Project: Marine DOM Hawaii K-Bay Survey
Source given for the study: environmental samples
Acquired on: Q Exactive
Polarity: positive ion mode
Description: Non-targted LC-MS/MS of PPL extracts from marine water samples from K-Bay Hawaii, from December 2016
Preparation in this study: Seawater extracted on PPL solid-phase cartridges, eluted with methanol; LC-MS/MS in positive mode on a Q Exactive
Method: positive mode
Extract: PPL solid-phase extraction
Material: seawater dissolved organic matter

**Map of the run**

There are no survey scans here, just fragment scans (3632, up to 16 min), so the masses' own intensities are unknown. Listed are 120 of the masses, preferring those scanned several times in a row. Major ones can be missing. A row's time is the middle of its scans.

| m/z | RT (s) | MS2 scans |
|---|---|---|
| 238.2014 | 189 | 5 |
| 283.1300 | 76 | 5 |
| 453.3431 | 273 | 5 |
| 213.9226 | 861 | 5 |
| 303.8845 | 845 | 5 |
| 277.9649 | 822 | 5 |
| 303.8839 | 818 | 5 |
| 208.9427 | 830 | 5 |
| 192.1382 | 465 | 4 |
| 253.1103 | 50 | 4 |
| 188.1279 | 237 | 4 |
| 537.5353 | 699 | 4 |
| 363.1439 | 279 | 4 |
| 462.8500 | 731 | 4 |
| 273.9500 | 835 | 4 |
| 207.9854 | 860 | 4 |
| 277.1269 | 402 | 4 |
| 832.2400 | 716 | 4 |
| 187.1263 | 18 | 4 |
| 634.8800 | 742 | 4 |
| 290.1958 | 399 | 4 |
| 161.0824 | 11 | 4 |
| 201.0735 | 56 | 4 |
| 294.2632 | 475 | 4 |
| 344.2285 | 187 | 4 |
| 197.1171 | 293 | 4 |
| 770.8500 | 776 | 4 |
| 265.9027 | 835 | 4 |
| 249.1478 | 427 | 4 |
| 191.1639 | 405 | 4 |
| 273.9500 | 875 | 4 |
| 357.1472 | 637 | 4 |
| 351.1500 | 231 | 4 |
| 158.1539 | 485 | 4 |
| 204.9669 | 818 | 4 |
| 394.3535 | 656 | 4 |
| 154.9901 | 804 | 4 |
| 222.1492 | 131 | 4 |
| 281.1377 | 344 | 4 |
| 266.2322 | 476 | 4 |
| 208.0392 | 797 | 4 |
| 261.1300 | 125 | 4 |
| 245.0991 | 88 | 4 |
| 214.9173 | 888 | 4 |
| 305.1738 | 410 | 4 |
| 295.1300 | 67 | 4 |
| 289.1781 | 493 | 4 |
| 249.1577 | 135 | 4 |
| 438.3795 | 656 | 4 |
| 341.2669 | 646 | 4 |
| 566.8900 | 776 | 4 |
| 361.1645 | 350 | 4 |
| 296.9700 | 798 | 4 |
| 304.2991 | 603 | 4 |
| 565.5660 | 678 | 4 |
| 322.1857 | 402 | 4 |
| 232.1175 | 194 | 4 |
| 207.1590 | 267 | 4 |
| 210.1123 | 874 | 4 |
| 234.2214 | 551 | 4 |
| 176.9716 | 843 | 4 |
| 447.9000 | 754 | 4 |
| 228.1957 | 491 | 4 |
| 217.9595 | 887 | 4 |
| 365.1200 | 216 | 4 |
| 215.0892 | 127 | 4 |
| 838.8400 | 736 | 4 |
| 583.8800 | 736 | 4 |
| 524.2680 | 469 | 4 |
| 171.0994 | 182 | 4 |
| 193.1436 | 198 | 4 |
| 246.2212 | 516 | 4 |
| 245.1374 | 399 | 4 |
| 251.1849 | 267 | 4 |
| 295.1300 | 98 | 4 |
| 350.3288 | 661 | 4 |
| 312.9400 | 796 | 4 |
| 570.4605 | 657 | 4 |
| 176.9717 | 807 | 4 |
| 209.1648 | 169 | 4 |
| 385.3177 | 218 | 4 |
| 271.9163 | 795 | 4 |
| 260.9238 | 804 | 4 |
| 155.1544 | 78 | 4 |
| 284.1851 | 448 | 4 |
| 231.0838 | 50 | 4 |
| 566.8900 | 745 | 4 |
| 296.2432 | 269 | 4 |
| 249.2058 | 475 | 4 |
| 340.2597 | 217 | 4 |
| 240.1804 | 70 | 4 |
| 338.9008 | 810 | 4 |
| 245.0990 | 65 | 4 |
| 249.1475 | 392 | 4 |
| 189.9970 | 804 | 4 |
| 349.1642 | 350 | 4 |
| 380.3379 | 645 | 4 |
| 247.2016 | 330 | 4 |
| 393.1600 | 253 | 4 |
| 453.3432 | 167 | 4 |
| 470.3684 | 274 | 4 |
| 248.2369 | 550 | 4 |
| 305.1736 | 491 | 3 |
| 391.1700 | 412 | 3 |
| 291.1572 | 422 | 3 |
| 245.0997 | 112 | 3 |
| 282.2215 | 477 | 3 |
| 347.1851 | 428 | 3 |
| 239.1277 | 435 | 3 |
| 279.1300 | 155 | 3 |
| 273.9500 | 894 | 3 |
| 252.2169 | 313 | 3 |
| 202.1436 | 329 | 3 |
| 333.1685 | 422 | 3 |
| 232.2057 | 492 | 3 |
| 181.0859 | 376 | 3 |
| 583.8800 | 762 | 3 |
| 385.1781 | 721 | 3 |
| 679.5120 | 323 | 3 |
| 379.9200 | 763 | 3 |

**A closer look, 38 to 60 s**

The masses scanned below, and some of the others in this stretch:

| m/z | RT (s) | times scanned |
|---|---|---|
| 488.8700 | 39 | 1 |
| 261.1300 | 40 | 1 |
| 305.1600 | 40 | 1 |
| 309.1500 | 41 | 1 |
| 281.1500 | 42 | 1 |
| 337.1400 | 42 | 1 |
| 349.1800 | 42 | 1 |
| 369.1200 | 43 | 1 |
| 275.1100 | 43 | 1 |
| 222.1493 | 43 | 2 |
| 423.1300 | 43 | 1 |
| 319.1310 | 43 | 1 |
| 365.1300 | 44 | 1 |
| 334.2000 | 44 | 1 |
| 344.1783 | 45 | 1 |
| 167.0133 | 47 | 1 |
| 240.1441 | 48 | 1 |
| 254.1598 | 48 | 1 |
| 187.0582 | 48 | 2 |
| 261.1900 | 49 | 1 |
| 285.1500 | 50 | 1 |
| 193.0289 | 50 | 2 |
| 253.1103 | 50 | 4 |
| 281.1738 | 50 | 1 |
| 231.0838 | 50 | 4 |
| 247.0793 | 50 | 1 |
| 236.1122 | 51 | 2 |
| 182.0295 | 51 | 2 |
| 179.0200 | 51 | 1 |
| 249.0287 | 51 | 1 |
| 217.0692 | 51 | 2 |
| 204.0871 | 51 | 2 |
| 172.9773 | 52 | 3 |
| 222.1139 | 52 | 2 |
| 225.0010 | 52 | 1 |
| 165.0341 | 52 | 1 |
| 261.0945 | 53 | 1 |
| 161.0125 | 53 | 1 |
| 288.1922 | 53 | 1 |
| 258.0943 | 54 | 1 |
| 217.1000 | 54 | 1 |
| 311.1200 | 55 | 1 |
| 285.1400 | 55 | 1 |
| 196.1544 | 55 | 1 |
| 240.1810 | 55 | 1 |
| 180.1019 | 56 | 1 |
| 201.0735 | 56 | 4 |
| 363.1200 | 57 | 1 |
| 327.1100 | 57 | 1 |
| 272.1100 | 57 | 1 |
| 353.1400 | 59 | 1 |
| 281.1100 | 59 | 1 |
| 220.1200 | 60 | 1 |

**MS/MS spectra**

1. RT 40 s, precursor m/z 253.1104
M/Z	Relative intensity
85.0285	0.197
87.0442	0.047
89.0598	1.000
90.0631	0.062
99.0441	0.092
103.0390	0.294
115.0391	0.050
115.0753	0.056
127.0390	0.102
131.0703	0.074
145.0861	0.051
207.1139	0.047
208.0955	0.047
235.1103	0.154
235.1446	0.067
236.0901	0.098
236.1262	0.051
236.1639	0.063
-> Small ions: 103.0390 C4H7O3+, 89.0598 C4H9O2+. Commonly read as 89.0598 (polyethylene glycol unit), though other structures fit.

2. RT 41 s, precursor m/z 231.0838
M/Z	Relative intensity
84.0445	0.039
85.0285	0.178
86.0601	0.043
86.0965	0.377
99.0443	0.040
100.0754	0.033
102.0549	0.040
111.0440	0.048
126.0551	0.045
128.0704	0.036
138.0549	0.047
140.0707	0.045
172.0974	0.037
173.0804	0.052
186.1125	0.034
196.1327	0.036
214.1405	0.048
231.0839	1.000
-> Small ions: 102.0549 C4H8NO2+, 86.0601 C4H8NO+, 84.0445 C4H6NO+.

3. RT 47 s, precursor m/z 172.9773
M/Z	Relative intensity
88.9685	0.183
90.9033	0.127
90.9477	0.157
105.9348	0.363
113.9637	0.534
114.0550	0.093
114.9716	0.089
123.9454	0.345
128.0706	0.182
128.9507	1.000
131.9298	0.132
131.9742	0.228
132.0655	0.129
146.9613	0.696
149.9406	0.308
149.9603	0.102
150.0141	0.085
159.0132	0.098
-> Likely inorganic or metal-containing ion. (p = 0.80)

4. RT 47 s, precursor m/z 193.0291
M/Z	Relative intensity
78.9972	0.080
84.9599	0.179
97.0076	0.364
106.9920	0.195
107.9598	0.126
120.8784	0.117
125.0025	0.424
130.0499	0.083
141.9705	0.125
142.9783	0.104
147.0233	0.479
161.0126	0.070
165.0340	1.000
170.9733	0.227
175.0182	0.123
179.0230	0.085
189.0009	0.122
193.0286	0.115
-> Candidate ion formulas, none certain: C10H6FO3+ 0.23. Neutral losses: H2O to 175.0182, CO to 165.0340, CH2O2 to 147.0233. Small ions: 130.0499 C5H8NO3+.

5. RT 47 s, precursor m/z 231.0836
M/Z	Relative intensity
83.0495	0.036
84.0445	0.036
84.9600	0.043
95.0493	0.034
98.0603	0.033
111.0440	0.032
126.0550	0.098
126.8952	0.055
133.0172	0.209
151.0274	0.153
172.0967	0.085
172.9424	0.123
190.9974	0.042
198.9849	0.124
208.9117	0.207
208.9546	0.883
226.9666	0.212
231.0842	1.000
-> Likely inorganic or metal-containing ion. This scan alone may not settle the call. (p = 0.77)

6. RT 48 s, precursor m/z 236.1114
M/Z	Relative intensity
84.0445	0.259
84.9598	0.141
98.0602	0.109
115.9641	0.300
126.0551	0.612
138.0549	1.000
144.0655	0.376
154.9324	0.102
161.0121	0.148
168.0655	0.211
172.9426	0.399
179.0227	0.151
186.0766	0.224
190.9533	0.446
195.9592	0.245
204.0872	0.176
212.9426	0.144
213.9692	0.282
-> C9H18NO6+; most likely C9H17NO6 as [M+H]+. No structure assigned. (p = 0.81). Likely class: Organooxygen compounds.
Ranked candidates for C9H17NO6 [M+H]+:
COC1C(O)C(CO)OC(O)C1NC(C)=O 35%
Methyl 2-acetamido-2-deoxy-glucopyranoside, COC1OC(CO)C(O)C(O)C1NC(C)=O 25%
COC1OC(CO)C(O)C(NC(C)=O)C1O 5%
other 35%

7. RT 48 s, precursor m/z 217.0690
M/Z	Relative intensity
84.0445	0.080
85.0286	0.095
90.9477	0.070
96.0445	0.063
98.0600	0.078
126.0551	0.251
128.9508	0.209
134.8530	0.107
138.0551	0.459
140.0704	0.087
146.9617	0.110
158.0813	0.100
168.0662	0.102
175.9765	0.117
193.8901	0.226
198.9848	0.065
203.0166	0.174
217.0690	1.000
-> Ion formula probably C7H14NaO6+. This scan alone may not settle the call.

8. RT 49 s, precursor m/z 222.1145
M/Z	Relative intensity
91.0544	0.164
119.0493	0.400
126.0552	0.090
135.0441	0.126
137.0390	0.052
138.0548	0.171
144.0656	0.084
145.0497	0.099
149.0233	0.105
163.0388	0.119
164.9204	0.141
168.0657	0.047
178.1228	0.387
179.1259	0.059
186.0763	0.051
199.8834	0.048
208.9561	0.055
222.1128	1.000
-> C12H16NO3+; most likely C12H15NO3 as [M+H]+. No structure assigned. (p = 0.85)

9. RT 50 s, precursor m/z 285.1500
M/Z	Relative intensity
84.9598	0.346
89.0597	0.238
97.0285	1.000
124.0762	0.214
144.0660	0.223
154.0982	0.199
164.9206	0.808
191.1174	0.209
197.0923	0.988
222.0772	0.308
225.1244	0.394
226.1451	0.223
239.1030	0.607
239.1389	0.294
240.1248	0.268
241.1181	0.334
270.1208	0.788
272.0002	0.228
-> Small ions: 89.0597 C4H9O2+. Commonly read as 89.0597 (polyethylene glycol unit), though other structures fit.

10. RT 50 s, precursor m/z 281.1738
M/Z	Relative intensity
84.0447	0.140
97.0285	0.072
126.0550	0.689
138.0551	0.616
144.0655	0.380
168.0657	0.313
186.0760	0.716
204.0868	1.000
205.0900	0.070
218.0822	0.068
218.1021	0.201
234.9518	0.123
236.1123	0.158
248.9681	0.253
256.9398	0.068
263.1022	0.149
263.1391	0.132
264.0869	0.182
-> Unassigned.

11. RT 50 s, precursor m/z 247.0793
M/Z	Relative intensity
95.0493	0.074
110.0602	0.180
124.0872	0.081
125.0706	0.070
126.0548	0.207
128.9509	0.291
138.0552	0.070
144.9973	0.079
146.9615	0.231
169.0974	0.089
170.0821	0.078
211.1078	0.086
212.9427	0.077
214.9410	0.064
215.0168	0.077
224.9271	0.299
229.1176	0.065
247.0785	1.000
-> No confident match or formula.

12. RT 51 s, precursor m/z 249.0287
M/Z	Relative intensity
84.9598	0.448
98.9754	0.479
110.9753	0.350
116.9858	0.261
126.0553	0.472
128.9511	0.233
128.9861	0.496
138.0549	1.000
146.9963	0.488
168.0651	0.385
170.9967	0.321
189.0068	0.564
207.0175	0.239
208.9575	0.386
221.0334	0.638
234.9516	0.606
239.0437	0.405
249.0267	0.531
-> Neutral losses: CO to 221.0334, C2H2O to 207.0175, C2H4O2 to 189.0068, C5H8O4 to 116.9858.

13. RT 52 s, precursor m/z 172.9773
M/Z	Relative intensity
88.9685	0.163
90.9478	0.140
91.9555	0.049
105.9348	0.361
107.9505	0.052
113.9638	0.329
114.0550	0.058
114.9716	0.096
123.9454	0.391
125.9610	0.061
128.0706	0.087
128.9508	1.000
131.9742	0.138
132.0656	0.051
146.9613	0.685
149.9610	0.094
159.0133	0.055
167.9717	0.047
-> Likely inorganic or metal-containing ion. (p = 0.80)

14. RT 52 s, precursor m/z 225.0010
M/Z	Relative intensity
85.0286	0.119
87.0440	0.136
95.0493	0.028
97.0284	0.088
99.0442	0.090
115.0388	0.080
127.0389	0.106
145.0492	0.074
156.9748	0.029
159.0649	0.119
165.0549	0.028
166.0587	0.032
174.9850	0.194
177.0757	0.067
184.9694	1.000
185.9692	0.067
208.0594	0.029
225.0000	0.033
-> Small ions: 85.0286 C4H5O2+.

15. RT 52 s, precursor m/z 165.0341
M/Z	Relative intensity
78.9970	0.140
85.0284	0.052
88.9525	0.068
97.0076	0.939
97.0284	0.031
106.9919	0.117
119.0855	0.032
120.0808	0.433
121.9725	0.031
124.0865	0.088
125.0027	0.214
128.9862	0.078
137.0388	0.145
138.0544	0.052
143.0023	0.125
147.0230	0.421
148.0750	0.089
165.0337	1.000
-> Neutral losses: H2O to 147.0230, CO to 137.0388. Small ions: 85.0284 C4H5O2+.

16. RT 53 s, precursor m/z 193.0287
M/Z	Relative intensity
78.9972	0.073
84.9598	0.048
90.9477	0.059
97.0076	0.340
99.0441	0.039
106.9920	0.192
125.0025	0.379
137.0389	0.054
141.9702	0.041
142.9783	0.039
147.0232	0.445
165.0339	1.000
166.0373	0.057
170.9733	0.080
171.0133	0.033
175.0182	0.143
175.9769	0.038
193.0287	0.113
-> Candidate ion formulas, none certain: C5H9N2O4S+ 0.69. Top candidate: [M+H]+ of C5H8N2O4S. Neutral losses: H2O to 175.0182, CO to 165.0339, CH2O2 to 147.0232.

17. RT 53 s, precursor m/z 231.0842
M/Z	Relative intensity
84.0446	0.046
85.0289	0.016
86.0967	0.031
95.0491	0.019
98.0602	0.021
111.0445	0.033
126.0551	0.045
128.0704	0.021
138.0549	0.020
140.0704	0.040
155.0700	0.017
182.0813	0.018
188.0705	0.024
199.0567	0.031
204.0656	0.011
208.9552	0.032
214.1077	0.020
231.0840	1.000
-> Likely inorganic or metal-containing ion. This scan alone may not settle the call. (p = 0.76)

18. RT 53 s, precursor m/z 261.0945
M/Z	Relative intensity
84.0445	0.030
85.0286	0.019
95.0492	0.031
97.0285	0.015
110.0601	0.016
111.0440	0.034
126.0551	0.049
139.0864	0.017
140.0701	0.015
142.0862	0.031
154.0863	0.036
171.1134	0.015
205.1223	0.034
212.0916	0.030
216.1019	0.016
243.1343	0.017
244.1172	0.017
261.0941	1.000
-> Small ions: 85.0286 C4H5O2+, 84.0445 C4H6NO+. Commonly read as 84.0445 (glutamate or glutamine fragment), though other structures fit.

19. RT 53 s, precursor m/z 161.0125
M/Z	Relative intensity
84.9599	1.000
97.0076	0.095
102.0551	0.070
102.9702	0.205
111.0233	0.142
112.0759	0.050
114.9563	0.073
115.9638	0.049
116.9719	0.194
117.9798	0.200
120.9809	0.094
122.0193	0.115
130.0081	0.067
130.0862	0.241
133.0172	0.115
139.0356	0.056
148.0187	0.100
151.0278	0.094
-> Probably not a sample metabolite as such: calcium adduct ion, CaC4H9O4+. This scan alone may not settle the call. (p = 0.69)

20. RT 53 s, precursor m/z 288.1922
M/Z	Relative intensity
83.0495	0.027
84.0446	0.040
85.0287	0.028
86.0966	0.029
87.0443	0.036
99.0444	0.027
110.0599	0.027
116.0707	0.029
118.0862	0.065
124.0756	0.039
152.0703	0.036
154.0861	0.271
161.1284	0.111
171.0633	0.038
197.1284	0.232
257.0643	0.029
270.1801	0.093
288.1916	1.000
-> Ion formula probably C13H26N3O4+. (p = 0.52)

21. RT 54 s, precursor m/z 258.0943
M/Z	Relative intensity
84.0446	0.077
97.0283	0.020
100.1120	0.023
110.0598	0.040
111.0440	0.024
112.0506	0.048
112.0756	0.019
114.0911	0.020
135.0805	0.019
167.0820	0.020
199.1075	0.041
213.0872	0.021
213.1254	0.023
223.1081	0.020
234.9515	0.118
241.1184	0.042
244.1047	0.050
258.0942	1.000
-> Comes out with scan 6, and the two masses fit one molecule, C9H17NO6, as [M+H]+ there and [M+Na]+ here. So this ion is probably C9H17NNaO6+.

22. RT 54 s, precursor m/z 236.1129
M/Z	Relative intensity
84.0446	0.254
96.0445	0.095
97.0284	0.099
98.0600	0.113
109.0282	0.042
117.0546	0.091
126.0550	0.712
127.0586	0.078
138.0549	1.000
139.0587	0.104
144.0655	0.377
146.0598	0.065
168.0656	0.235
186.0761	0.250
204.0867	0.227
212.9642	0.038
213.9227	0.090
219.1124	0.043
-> [M+H]+ of C9H17NO6; probably Methyl 2-acetamido-2-deoxy-glucopyranoside, COC1OC(CO)C(O)C(O)C1NC(C)=O or a near isomer. (p = 0.81).
Ranked candidates for C9H17NO6 [M+H]+:
Methyl 2-acetamido-2-deoxy-glucopyranoside, COC1OC(CO)C(O)C(O)C1NC(C)=O 29%
COC1OC(CO)C(O)C(NC(C)=O)C1O 4%
COC1OC(C(O)CO)C(O)C1NC(C)=O 3%
other 64%

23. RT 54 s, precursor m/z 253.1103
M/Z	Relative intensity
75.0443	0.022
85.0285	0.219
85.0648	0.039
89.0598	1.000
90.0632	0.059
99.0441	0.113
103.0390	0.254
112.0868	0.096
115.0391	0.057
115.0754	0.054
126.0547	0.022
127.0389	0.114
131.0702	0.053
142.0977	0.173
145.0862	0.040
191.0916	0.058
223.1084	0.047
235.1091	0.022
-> Candidate ion formulas, none certain: C10H21O5S+ 0.08. Small ions: 103.0390 C4H7O3+, 89.0598 C4H9O2+. Commonly read as 89.0598 (polyethylene glycol unit), though other structures fit.

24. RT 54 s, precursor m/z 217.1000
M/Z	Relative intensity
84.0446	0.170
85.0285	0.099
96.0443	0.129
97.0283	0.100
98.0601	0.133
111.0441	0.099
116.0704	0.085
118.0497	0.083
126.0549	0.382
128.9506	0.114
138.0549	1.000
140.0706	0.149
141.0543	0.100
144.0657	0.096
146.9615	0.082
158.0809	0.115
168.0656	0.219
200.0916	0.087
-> Candidate ion formulas, none certain: C9H17N2O2S+ 0.21. Small ions: 116.0704 C5H10NO2+, 85.0285 C4H5O2+, 84.0446 C4H6NO+. Commonly read as 84.0446 (glutamate or glutamine fragment), though other structures fit.

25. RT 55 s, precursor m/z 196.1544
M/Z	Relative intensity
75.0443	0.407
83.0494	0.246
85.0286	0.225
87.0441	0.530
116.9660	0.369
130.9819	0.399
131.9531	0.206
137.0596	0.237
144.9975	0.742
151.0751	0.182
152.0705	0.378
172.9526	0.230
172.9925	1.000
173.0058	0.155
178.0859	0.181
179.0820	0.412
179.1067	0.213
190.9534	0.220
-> Ion formula probably C8H22NO4+. This spectrum alone may not be enough to confirm it. Much of the strong signal is not assigned to this ion.

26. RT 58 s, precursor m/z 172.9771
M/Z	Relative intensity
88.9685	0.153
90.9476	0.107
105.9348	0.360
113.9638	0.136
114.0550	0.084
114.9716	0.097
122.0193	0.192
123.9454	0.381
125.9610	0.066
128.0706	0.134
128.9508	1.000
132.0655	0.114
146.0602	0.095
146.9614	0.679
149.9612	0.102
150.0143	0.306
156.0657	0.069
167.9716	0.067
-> Likely inorganic or metal-containing ion. (p = 0.80)

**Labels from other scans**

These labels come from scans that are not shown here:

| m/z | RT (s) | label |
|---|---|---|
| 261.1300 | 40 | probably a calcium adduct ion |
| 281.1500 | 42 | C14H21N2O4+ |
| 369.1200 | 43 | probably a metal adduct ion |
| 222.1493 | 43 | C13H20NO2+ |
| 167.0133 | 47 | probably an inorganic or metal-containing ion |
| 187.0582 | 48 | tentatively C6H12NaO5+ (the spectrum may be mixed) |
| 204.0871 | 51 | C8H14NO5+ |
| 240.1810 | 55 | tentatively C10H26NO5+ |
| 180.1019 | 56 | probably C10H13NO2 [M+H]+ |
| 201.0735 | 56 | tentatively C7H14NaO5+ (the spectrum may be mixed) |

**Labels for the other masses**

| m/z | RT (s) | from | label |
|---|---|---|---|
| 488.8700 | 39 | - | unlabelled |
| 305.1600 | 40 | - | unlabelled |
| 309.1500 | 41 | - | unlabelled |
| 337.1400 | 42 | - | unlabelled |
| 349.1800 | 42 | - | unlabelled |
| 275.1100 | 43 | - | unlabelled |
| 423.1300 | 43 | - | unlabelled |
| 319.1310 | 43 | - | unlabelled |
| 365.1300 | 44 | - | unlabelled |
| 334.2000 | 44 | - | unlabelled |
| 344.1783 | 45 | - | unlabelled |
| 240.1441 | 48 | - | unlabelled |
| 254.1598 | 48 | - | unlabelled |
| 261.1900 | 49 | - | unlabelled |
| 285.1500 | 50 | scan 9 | unlabelled |
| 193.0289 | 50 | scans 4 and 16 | unlabelled |
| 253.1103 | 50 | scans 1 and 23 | unlabelled |
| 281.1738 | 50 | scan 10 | unlabelled |
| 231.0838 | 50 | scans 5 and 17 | probably an inorganic or metal-containing ion |
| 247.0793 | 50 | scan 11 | unlabelled |
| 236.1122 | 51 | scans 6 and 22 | likely Methyl 2-acetamido-2-deoxy-glucopyranoside or an isomer, C9H17NO6 [M+H]+ |
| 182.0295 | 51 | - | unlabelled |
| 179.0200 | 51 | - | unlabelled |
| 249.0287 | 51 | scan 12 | unlabelled |
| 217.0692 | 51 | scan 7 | tentatively C7H14NaO6+ |
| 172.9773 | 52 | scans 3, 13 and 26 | probably an inorganic or metal-containing ion |
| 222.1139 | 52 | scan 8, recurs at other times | probably C12H15NO3 [M+H]+ (perhaps background, or a peak's tail) |
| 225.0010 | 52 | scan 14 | unlabelled |
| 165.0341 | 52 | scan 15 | unlabelled |
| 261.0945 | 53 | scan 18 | unlabelled |
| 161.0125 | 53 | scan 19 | probably a calcium adduct ion |
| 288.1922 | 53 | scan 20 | tentatively C13H26N3O4+ |
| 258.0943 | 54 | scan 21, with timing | probably [M+Na]+ of the molecule that gives 236.1122 (likely Methyl 2-acetamido-2-deoxy-glucopyranoside or an isomer) |
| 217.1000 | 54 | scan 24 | unlabelled |
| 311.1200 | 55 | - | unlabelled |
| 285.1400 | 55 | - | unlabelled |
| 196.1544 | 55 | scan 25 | tentatively C8H22NO4+ (the spectrum may be mixed) |
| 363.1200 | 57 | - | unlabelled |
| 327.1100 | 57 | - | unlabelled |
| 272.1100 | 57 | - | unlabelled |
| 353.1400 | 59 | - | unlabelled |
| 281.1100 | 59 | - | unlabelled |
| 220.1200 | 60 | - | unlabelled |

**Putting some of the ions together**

- At 51 s, 2 masses probably come from one molecule, likely Methyl 2-acetamido-2-deoxy-glucopyranoside or an isomer (C9H17NO6): 236.1122 [M+H]+ and 258.0943 [M+Na]+.